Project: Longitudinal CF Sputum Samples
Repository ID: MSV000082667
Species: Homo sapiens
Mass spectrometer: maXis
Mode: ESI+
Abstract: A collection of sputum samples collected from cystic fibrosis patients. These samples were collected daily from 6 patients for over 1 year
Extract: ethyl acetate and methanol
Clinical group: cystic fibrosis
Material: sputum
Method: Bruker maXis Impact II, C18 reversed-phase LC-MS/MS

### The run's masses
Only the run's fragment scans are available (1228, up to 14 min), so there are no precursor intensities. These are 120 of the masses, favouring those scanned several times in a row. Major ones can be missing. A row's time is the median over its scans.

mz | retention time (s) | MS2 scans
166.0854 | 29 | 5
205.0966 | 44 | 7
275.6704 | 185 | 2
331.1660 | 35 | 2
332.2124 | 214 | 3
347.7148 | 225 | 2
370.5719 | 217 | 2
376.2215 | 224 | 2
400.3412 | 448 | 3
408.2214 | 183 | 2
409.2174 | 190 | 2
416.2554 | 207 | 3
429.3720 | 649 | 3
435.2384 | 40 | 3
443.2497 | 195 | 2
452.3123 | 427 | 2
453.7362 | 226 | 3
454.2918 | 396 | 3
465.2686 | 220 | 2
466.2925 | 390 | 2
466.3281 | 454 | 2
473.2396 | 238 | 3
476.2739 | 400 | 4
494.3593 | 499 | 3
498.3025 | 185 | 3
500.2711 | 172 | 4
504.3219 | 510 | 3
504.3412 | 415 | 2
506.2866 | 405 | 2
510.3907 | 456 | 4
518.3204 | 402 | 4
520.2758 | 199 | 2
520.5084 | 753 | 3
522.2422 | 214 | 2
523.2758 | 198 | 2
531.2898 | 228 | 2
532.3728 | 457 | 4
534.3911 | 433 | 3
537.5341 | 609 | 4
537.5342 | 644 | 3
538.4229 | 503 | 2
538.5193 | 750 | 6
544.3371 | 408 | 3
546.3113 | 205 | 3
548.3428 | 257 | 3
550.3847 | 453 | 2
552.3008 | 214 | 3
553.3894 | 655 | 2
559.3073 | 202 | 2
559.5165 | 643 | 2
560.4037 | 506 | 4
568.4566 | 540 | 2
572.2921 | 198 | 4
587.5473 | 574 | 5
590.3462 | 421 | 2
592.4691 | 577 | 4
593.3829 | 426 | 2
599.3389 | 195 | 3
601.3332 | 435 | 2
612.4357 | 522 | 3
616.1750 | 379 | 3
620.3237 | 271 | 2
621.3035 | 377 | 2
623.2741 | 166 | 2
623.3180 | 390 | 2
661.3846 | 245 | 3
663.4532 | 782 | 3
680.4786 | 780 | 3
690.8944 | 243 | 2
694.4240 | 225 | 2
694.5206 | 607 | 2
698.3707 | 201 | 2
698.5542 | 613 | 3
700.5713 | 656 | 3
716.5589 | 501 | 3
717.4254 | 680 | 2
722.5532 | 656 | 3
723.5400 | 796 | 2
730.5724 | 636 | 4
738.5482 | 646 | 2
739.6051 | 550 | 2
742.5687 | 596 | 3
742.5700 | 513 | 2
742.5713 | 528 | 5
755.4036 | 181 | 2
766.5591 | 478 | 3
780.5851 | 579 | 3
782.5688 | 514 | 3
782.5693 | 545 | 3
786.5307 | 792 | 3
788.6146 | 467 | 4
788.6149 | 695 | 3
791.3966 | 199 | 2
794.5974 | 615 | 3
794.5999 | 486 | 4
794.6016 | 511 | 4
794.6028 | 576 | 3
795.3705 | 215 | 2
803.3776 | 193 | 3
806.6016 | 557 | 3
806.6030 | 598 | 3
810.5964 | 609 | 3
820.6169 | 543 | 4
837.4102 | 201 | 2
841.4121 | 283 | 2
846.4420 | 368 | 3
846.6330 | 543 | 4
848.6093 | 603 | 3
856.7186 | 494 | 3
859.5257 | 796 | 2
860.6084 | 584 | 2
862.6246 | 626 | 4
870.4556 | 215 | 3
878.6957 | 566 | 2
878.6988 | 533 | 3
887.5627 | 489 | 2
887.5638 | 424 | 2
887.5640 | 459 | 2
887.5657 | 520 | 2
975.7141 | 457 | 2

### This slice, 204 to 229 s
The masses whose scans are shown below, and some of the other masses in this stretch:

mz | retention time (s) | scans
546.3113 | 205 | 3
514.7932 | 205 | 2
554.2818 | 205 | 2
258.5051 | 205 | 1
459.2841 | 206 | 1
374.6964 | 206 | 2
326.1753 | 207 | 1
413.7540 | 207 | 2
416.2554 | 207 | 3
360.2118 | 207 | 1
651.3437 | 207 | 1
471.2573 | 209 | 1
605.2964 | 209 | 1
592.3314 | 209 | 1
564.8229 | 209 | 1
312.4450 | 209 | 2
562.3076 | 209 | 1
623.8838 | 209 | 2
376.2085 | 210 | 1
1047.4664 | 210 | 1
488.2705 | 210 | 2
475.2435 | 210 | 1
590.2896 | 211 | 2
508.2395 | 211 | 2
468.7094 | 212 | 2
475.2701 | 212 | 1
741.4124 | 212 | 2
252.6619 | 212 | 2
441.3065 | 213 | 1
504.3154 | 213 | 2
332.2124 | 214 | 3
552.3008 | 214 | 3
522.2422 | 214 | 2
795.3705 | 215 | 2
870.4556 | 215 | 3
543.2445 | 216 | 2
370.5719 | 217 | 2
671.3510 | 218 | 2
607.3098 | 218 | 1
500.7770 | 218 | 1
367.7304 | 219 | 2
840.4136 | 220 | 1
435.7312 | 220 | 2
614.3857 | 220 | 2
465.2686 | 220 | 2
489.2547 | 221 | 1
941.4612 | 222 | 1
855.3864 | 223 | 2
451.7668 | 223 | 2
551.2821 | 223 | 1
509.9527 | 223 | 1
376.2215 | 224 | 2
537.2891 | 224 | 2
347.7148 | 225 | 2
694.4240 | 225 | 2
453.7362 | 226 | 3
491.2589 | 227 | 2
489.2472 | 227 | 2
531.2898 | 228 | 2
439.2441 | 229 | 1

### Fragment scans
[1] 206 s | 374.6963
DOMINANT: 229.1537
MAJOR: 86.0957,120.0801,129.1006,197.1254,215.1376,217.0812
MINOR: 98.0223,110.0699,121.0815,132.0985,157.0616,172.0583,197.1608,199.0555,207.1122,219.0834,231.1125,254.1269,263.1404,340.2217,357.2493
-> Fragments with one fitting formula: 120.0801 C8H10N+, 110.0699 C5H8N3+, 98.0223 C4H4NO2+, 86.0957 C5H12N+. Often a marker: 120.0801 (phenylalanine immonium), 110.0699 (histidine immonium), 86.0957 (leucine or isoleucine immonium); isomers are possible.

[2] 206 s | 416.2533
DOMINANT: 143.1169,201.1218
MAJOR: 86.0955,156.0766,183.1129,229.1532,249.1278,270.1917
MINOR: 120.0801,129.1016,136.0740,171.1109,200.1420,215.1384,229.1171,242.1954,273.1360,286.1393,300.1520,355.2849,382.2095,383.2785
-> Fragments with one fitting formula: 120.0801 C8H10N+, 86.0955 C5H12N+. Often a marker: 120.0801 (phenylalanine immonium), 86.0955 (leucine or isoleucine immonium); isomers are possible.

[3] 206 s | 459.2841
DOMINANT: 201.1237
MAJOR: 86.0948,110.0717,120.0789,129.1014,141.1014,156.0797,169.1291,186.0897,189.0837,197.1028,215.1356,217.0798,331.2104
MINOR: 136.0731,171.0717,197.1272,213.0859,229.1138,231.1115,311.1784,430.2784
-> Fragments with one fitting formula: 156.0797 C11H10N+.

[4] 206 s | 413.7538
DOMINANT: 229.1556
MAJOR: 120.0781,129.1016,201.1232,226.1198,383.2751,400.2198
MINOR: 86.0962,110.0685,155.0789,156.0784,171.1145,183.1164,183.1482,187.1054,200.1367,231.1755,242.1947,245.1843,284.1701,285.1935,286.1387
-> Fragments with one fitting formula: 86.0962 C5H12N+. Often a marker: 86.0962 (leucine or isoleucine immonium); isomers are possible.

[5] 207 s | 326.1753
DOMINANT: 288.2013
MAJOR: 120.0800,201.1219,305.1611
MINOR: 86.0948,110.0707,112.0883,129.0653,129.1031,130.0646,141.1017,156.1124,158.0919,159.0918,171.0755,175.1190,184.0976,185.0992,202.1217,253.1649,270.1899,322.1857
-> Fragments with one fitting formula: 130.0646 C9H8N+, 120.0800 C8H10N+, 86.0948 C5H12N+. Often a marker: 130.0646 (indole methylene), 120.0800 (phenylalanine immonium), 86.0948 (leucine or isoleucine immonium); isomers are possible.

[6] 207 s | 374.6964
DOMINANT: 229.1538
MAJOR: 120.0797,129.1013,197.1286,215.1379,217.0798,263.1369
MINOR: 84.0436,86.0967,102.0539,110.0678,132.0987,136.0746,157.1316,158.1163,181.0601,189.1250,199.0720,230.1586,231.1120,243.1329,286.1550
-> Fragments with one fitting formula: 120.0797 C8H10N+, 102.0539 C4H8NO2+, 86.0967 C5H12N+, 84.0436 C4H6NO+. Often a marker: 120.0797 (phenylalanine immonium), 86.0967 (leucine or isoleucine immonium); isomers are possible.

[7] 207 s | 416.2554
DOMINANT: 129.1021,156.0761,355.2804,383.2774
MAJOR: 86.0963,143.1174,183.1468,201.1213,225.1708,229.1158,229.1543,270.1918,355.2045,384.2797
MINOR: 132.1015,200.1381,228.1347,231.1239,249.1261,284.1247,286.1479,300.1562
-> Fragments with one fitting formula: 143.1174 C7H15N2O+, 132.1015 C6H14NO2+, 129.1021 C6H13N2O+, 86.0963 C5H12N+. Often a marker: 86.0963 (leucine or isoleucine immonium); isomers are possible.

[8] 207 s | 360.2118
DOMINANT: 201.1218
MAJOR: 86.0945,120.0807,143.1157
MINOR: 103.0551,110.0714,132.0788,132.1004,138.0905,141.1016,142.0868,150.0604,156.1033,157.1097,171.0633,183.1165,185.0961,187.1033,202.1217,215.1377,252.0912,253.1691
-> Best ion formula, uncertain: C16H30N3O6+. This scan alone may not settle the call. Confidence 0.79.
Peak formulas, by exact mass: 110.0714 C5H8N3+; 120.0807 C8H10N+; 132.1004 C6H14NO2+; 138.0905 C8H12NO+; 141.1016 C7H13N2O+; 171.0633 C8H11O4+; 183.1165 C14H15+; 185.0961 C13H13O+; 201.1218 C9H17N2O3+; 202.1217 C13H16NO+; 215.1377 C10H19N2O3+
Ranked candidates for C16H29N3O6 [M+H]+: Asp-Ile-Ile, CCC(C)C(NC(=O)C(NC(=O)C(N)CC(=O)O)C(C)CC)C(=O)O 0.13; Asp-Ile-Leu, CCC(C)C(NC(=O)C(N)CC(=O)O)C(=O)NC(CC(C)C)C(=O)O 0.09; Asp-Leu-Leu, CC(C)CC(NC(=O)C(CC(C)C)NC(=O)C(N)CC(=O)O)C(=O)O 0.06; Asp-Leu-Ile, CCC(C)C(NC(=O)C(CC(C)C)NC(=O)C(N)CC(=O)O)C(=O)O 0.06; Leu-Asp-Leu, CC(C)CC(N)C(=O)NC(CC(=O)O)C(=O)NC(CC(C)C)C(=O)O 0.04; none of these 0.62

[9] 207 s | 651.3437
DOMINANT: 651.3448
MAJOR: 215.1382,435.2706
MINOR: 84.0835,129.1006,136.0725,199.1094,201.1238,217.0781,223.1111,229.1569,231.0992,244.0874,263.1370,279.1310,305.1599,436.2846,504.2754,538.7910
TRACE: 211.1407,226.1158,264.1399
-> Likely formula C29H46N8O9 ([M+H]+, ion C29H47N8O9+). This scan alone may not settle the call. Confidence 0.75.
Peak formulas, by exact mass: 129.1006 C6H13N2O+; 201.1238 C12H15N3+•; 215.1382 C10H19N2O3+; 223.1111 C16H15O+; 229.1569 C16H21O+; 231.0992 C14H15O3+; 263.1370 C14H19N2O3+; 264.1399 C7H18N7O4+; 305.1599 C15H21N4O3+; 651.3448 C29H47N8O9+ (precursor)

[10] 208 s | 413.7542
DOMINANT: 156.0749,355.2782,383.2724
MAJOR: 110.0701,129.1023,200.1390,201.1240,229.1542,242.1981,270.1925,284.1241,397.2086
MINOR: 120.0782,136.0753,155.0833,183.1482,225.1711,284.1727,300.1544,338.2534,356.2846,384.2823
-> Fragments with one fitting formula: 136.0753 C8H10NO+, 129.1023 C6H13N2O+, 110.0701 C5H8N3+. Often a marker: 136.0753 (tyrosine immonium), 110.0701 (histidine immonium); isomers are possible.

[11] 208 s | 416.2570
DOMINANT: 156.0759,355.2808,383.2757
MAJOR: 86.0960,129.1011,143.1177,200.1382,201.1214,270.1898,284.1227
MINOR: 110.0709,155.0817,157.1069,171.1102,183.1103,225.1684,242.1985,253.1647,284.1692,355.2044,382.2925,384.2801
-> Fragments with one fitting formula: 157.1069 C6H13N4O+, 143.1177 C7H15N2O+, 86.0960 C5H12N+. Often a marker: 86.0960 (leucine or isoleucine immonium); isomers are possible.

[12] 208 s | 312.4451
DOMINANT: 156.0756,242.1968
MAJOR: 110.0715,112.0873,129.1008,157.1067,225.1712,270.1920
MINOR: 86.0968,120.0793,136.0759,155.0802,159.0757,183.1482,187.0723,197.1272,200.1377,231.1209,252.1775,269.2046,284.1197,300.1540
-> Fragments with one fitting formula: 86.0968 C5H12N+.

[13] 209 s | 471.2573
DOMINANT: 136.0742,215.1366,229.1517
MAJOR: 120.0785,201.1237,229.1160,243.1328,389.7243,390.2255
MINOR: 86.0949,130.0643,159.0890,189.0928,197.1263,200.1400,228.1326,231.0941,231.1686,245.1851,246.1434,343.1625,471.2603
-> Fragments with one fitting formula: 130.0643 C9H8N+, 86.0949 C5H12N+. Often a marker: 130.0643 (indole methylene), 86.0949 (leucine or isoleucine immonium); isomers are possible.

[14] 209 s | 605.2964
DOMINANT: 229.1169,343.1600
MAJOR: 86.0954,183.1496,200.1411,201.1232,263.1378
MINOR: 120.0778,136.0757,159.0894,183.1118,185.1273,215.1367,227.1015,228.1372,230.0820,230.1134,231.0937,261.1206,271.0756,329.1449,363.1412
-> Best ion formula, uncertain: C33H41N4O7+. The call may need more than this one scan. Confidence 0.51.
Peak formulas, by exact mass: 86.0954 C5H12N+; 136.0757 C8H10NO+; 183.1118 C9H15N2O2+; 185.1273 C9H17N2O2+; 200.1411 C14H18N+; 201.1232 C9H17N2O3+; 215.1367 C10H19N2O3+; 227.1015 C10H15N2O4+; 228.1372 C15H18NO+; 229.1169 C10H17N2O4+; 230.0820 C16H10N2+•; 231.0937 C4H15N4O7+; 261.1206 C14H17N2O3+; 263.1378 C14H19N2O3+; 271.0756 C19H11O2+; 343.1600 C14H23N4O6+

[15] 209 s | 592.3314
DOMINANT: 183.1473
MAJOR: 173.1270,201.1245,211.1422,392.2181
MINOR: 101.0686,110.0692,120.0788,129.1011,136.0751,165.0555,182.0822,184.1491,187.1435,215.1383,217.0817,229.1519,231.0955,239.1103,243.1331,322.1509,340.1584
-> Tentatively CC(C)CC(N)C(=O)NC(Cc1ccc(O)cc1)C(=O)N1CCCC1C(=O)NC(CC(C)C)C(=O)NC(CO)C(=O)O or a related isomer (C29H45N5O8, [M+H]+). Confidence 0.51. Class: Polypeptides.
Peak formulas, by exact mass: 129.1011 C6H13N2O+; 136.0751 C8H10NO+; 165.0555 C12H7N+•; 173.1270 C8H17N2O2+; 182.0822 C12H10N2+•; 183.1473 C10H19N2O+; 187.1435 C9H19N2O2+; 201.1245 C12H15N3+•; 211.1422 C11H19N2O2+; 215.1383 C10H19N2O3+; 217.0817 C8H13N2O5+; 231.0955 C9H15N2O5+; 239.1103 C9H19O7+; 243.1331 C11H19N2O4+; 340.1584 C14H22N5O5+; 392.2181 C20H30N3O5+

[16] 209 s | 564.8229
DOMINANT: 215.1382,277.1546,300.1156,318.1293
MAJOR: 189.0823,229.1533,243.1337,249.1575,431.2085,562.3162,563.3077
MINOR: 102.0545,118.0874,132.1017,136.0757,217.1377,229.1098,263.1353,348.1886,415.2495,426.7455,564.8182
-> Fragments with one fitting formula: 136.0757 C8H10NO+, 132.1017 C6H14NO2+, 102.0545 C4H8NO2+. Often a marker: 136.0757 (tyrosine immonium); isomers are possible.

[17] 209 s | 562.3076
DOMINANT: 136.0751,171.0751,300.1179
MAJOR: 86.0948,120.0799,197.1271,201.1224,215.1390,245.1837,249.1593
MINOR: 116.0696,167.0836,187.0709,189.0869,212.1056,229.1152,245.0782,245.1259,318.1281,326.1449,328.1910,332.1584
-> Best ion formula, uncertain: C24H44N5O10+. This scan alone may not settle the call. Confidence 0.67.
Peak formulas, by exact mass: 116.0696 C5H10NO2+; 120.0799 C8H10N+; 136.0751 C8H10NO+; 167.0836 C13H11+; 171.0751 C7H11N2O3+; 187.0709 C7H11N2O4+; 189.0869 C7H13N2O4+; 197.1271 C10H17N2O2+; 201.1224 C9H17N2O3+; 212.1056 C14H14NO+; 215.1390 C10H19N2O3+; 229.1152 C8H15N5O3+•; 245.1259 C14H17N2O2+; 245.1837 C12H25N2O3+; 249.1593 C14H21N2O2+; 300.1179 C12H18N3O6+; 318.1281 C12H20N3O7+; 326.1449 C13H20N5O5+

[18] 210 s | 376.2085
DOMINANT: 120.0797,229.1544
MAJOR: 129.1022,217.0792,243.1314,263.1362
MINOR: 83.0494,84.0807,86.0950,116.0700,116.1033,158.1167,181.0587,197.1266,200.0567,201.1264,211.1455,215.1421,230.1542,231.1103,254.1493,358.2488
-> Fragments with one fitting formula: 129.1022 C6H13N2O+, 120.0797 C8H10N+, 116.0700 C5H10NO2+, 86.0950 C5H12N+, 84.0807 C5H10N+, 83.0494 C5H7O+. Often a marker: 120.0797 (phenylalanine immonium), 86.0950 (leucine or isoleucine immonium), 84.0807 (lysine or pipecolate immonium); isomers are possible.

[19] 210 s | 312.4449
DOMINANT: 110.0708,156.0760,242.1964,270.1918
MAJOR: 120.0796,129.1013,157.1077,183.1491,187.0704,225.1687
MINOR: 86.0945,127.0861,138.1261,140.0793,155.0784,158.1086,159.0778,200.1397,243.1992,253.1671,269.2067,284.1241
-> Not annotated.

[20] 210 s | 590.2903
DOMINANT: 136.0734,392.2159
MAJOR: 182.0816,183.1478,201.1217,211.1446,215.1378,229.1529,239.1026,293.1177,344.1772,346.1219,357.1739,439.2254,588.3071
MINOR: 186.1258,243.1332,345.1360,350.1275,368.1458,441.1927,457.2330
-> Unassigned.

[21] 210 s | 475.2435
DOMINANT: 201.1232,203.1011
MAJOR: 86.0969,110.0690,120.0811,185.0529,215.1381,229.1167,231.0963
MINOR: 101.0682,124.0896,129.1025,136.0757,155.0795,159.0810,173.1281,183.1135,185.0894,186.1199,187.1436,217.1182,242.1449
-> Fragments with one fitting formula: 136.0757 C8H10NO+, 129.1025 C6H13N2O+, 120.0811 C8H10N+, 86.0969 C5H12N+. Often a marker: 136.0757 (tyrosine immonium), 120.0811 (phenylalanine immonium), 86.0969 (leucine or isoleucine immonium); isomers are possible.

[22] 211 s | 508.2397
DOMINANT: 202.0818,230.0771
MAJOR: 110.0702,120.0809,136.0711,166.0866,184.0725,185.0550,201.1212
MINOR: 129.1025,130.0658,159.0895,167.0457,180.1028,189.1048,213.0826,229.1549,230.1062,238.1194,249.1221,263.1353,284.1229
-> Fragments with one fitting formula: 129.1025 C6H13N2O+, 120.0809 C8H10N+, 110.0702 C5H8N3+. Often a marker: 120.0809 (phenylalanine immonium), 110.0702 (histidine immonium); isomers are possible.

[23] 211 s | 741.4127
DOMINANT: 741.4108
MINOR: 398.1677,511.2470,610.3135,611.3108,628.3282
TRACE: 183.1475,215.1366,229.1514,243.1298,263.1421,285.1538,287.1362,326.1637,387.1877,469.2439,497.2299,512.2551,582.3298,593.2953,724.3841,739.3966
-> Precursor loses NH3 to 724.3841.

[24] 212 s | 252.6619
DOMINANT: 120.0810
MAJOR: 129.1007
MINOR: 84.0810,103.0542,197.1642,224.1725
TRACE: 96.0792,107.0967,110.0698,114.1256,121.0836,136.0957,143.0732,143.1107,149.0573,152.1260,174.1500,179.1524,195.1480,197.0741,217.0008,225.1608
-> No annotation.

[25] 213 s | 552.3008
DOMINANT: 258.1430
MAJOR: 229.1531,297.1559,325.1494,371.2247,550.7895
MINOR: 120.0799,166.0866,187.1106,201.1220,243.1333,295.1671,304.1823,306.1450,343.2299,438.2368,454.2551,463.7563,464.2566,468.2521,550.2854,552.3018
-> Best ion formula, uncertain: C26H42N5O8+. Confidence 0.61.
Peak formulas, by exact mass: 120.0799 C8H10N+; 187.1106 C13H15O+; 201.1220 C9H17N2O3+; 229.1531 C11H21N2O3+; 243.1333 C11H19N2O4+; 258.1430 C11H20N3O4+; 295.1671 C20H23O2+; 325.1494 C14H21N4O5+; 343.2299 C16H31N4O4+; 438.2368 C25H32N3O4+; 468.2521 C22H36N4O7+•; 552.3018 C26H42N5O8+ (precursor)
Ranked candidates for C26H41N5O8 [M+H]+: CCC(C)C(N)C(=O)NC(C)C(=O)NC(CO)C(=O)NC(C(=O)NC(Cc1ccc(O)cc1)C(=O)O)C(C)C 0.14; none of these 0.86

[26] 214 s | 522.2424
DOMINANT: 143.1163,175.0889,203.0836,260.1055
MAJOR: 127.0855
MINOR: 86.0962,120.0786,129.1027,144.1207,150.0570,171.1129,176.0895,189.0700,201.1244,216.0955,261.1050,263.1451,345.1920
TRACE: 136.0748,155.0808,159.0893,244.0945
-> Best ion formula, uncertain: C21H40N5O6S2+. Confidence 0.69.
Peak formulas, by exact mass: 86.0962 C5H12N+; 127.0855 C6H11N2O+; 136.0748 C8H10NO+; 143.1163 C7H15N2O+; 150.0570 C5H12NO2S+; 155.0808 C7H11N2O2+; 171.1129 C8H15N2O2+; 175.0889 C7H15N2OS+; 189.0700 C15H9+; 201.1244 C12H15N3+•; 263.1451 C16H23OS+

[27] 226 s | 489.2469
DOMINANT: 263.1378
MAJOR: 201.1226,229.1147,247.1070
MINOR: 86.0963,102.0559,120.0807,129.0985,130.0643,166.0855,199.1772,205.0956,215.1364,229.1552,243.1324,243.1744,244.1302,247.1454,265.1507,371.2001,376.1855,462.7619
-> Fragments with one fitting formula: 130.0643 C9H8N+, 120.0807 C8H10N+, 86.0963 C5H12N+. Often a marker: 120.0807 (phenylalanine immonium), 86.0963 (leucine or isoleucine immonium); isomers are possible.

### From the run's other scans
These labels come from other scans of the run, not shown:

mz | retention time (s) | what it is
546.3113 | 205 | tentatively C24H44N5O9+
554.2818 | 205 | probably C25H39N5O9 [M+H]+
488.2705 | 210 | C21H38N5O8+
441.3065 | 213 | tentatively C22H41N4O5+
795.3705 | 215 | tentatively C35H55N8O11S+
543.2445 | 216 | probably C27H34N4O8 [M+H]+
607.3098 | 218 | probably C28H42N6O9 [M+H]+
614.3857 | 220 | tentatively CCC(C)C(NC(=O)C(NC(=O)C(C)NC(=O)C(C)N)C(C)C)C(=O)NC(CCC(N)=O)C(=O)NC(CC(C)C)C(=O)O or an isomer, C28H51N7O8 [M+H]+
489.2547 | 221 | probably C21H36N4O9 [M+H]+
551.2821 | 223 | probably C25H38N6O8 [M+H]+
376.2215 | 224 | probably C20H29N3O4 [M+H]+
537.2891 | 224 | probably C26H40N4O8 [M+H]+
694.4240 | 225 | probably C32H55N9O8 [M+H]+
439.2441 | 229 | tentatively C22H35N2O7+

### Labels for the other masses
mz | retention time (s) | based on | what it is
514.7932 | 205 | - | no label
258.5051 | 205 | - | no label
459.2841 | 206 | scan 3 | no label
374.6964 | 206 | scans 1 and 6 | no label
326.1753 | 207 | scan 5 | no label
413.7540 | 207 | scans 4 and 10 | no label
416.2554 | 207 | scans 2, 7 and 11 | no label
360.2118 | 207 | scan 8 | tentatively C16H30N3O6+
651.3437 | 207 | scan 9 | probably C29H46N8O9 [M+H]+
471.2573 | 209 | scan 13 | no label
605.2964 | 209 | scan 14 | tentatively C33H41N4O7+
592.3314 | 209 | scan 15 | tentatively CC(C)CC(N)C(=O)NC(Cc1ccc(O)cc1)C(=O)N1CCCC1C(=O)NC(CC(C)C)C(=O)NC(CO)C(=O)O or an isomer, C29H45N5O8 [M+H]+
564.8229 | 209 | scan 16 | no label
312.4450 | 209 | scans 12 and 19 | no label
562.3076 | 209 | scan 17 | tentatively C24H44N5O10+
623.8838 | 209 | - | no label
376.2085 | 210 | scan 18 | no label
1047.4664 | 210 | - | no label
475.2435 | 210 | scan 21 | no label
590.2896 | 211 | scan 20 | no label
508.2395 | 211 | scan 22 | no label
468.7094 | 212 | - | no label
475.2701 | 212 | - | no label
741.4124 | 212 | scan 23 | no label
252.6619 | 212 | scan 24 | no label
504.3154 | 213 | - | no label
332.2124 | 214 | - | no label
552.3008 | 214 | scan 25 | tentatively C26H42N5O8+
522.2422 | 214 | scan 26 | tentatively C21H40N5O6S2+
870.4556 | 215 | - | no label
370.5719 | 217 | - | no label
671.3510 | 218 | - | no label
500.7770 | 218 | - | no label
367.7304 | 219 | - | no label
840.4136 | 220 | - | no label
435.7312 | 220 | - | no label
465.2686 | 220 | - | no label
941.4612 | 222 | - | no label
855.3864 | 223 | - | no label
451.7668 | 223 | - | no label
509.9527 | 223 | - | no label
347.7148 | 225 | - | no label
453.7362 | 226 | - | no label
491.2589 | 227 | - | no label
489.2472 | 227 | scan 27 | no label
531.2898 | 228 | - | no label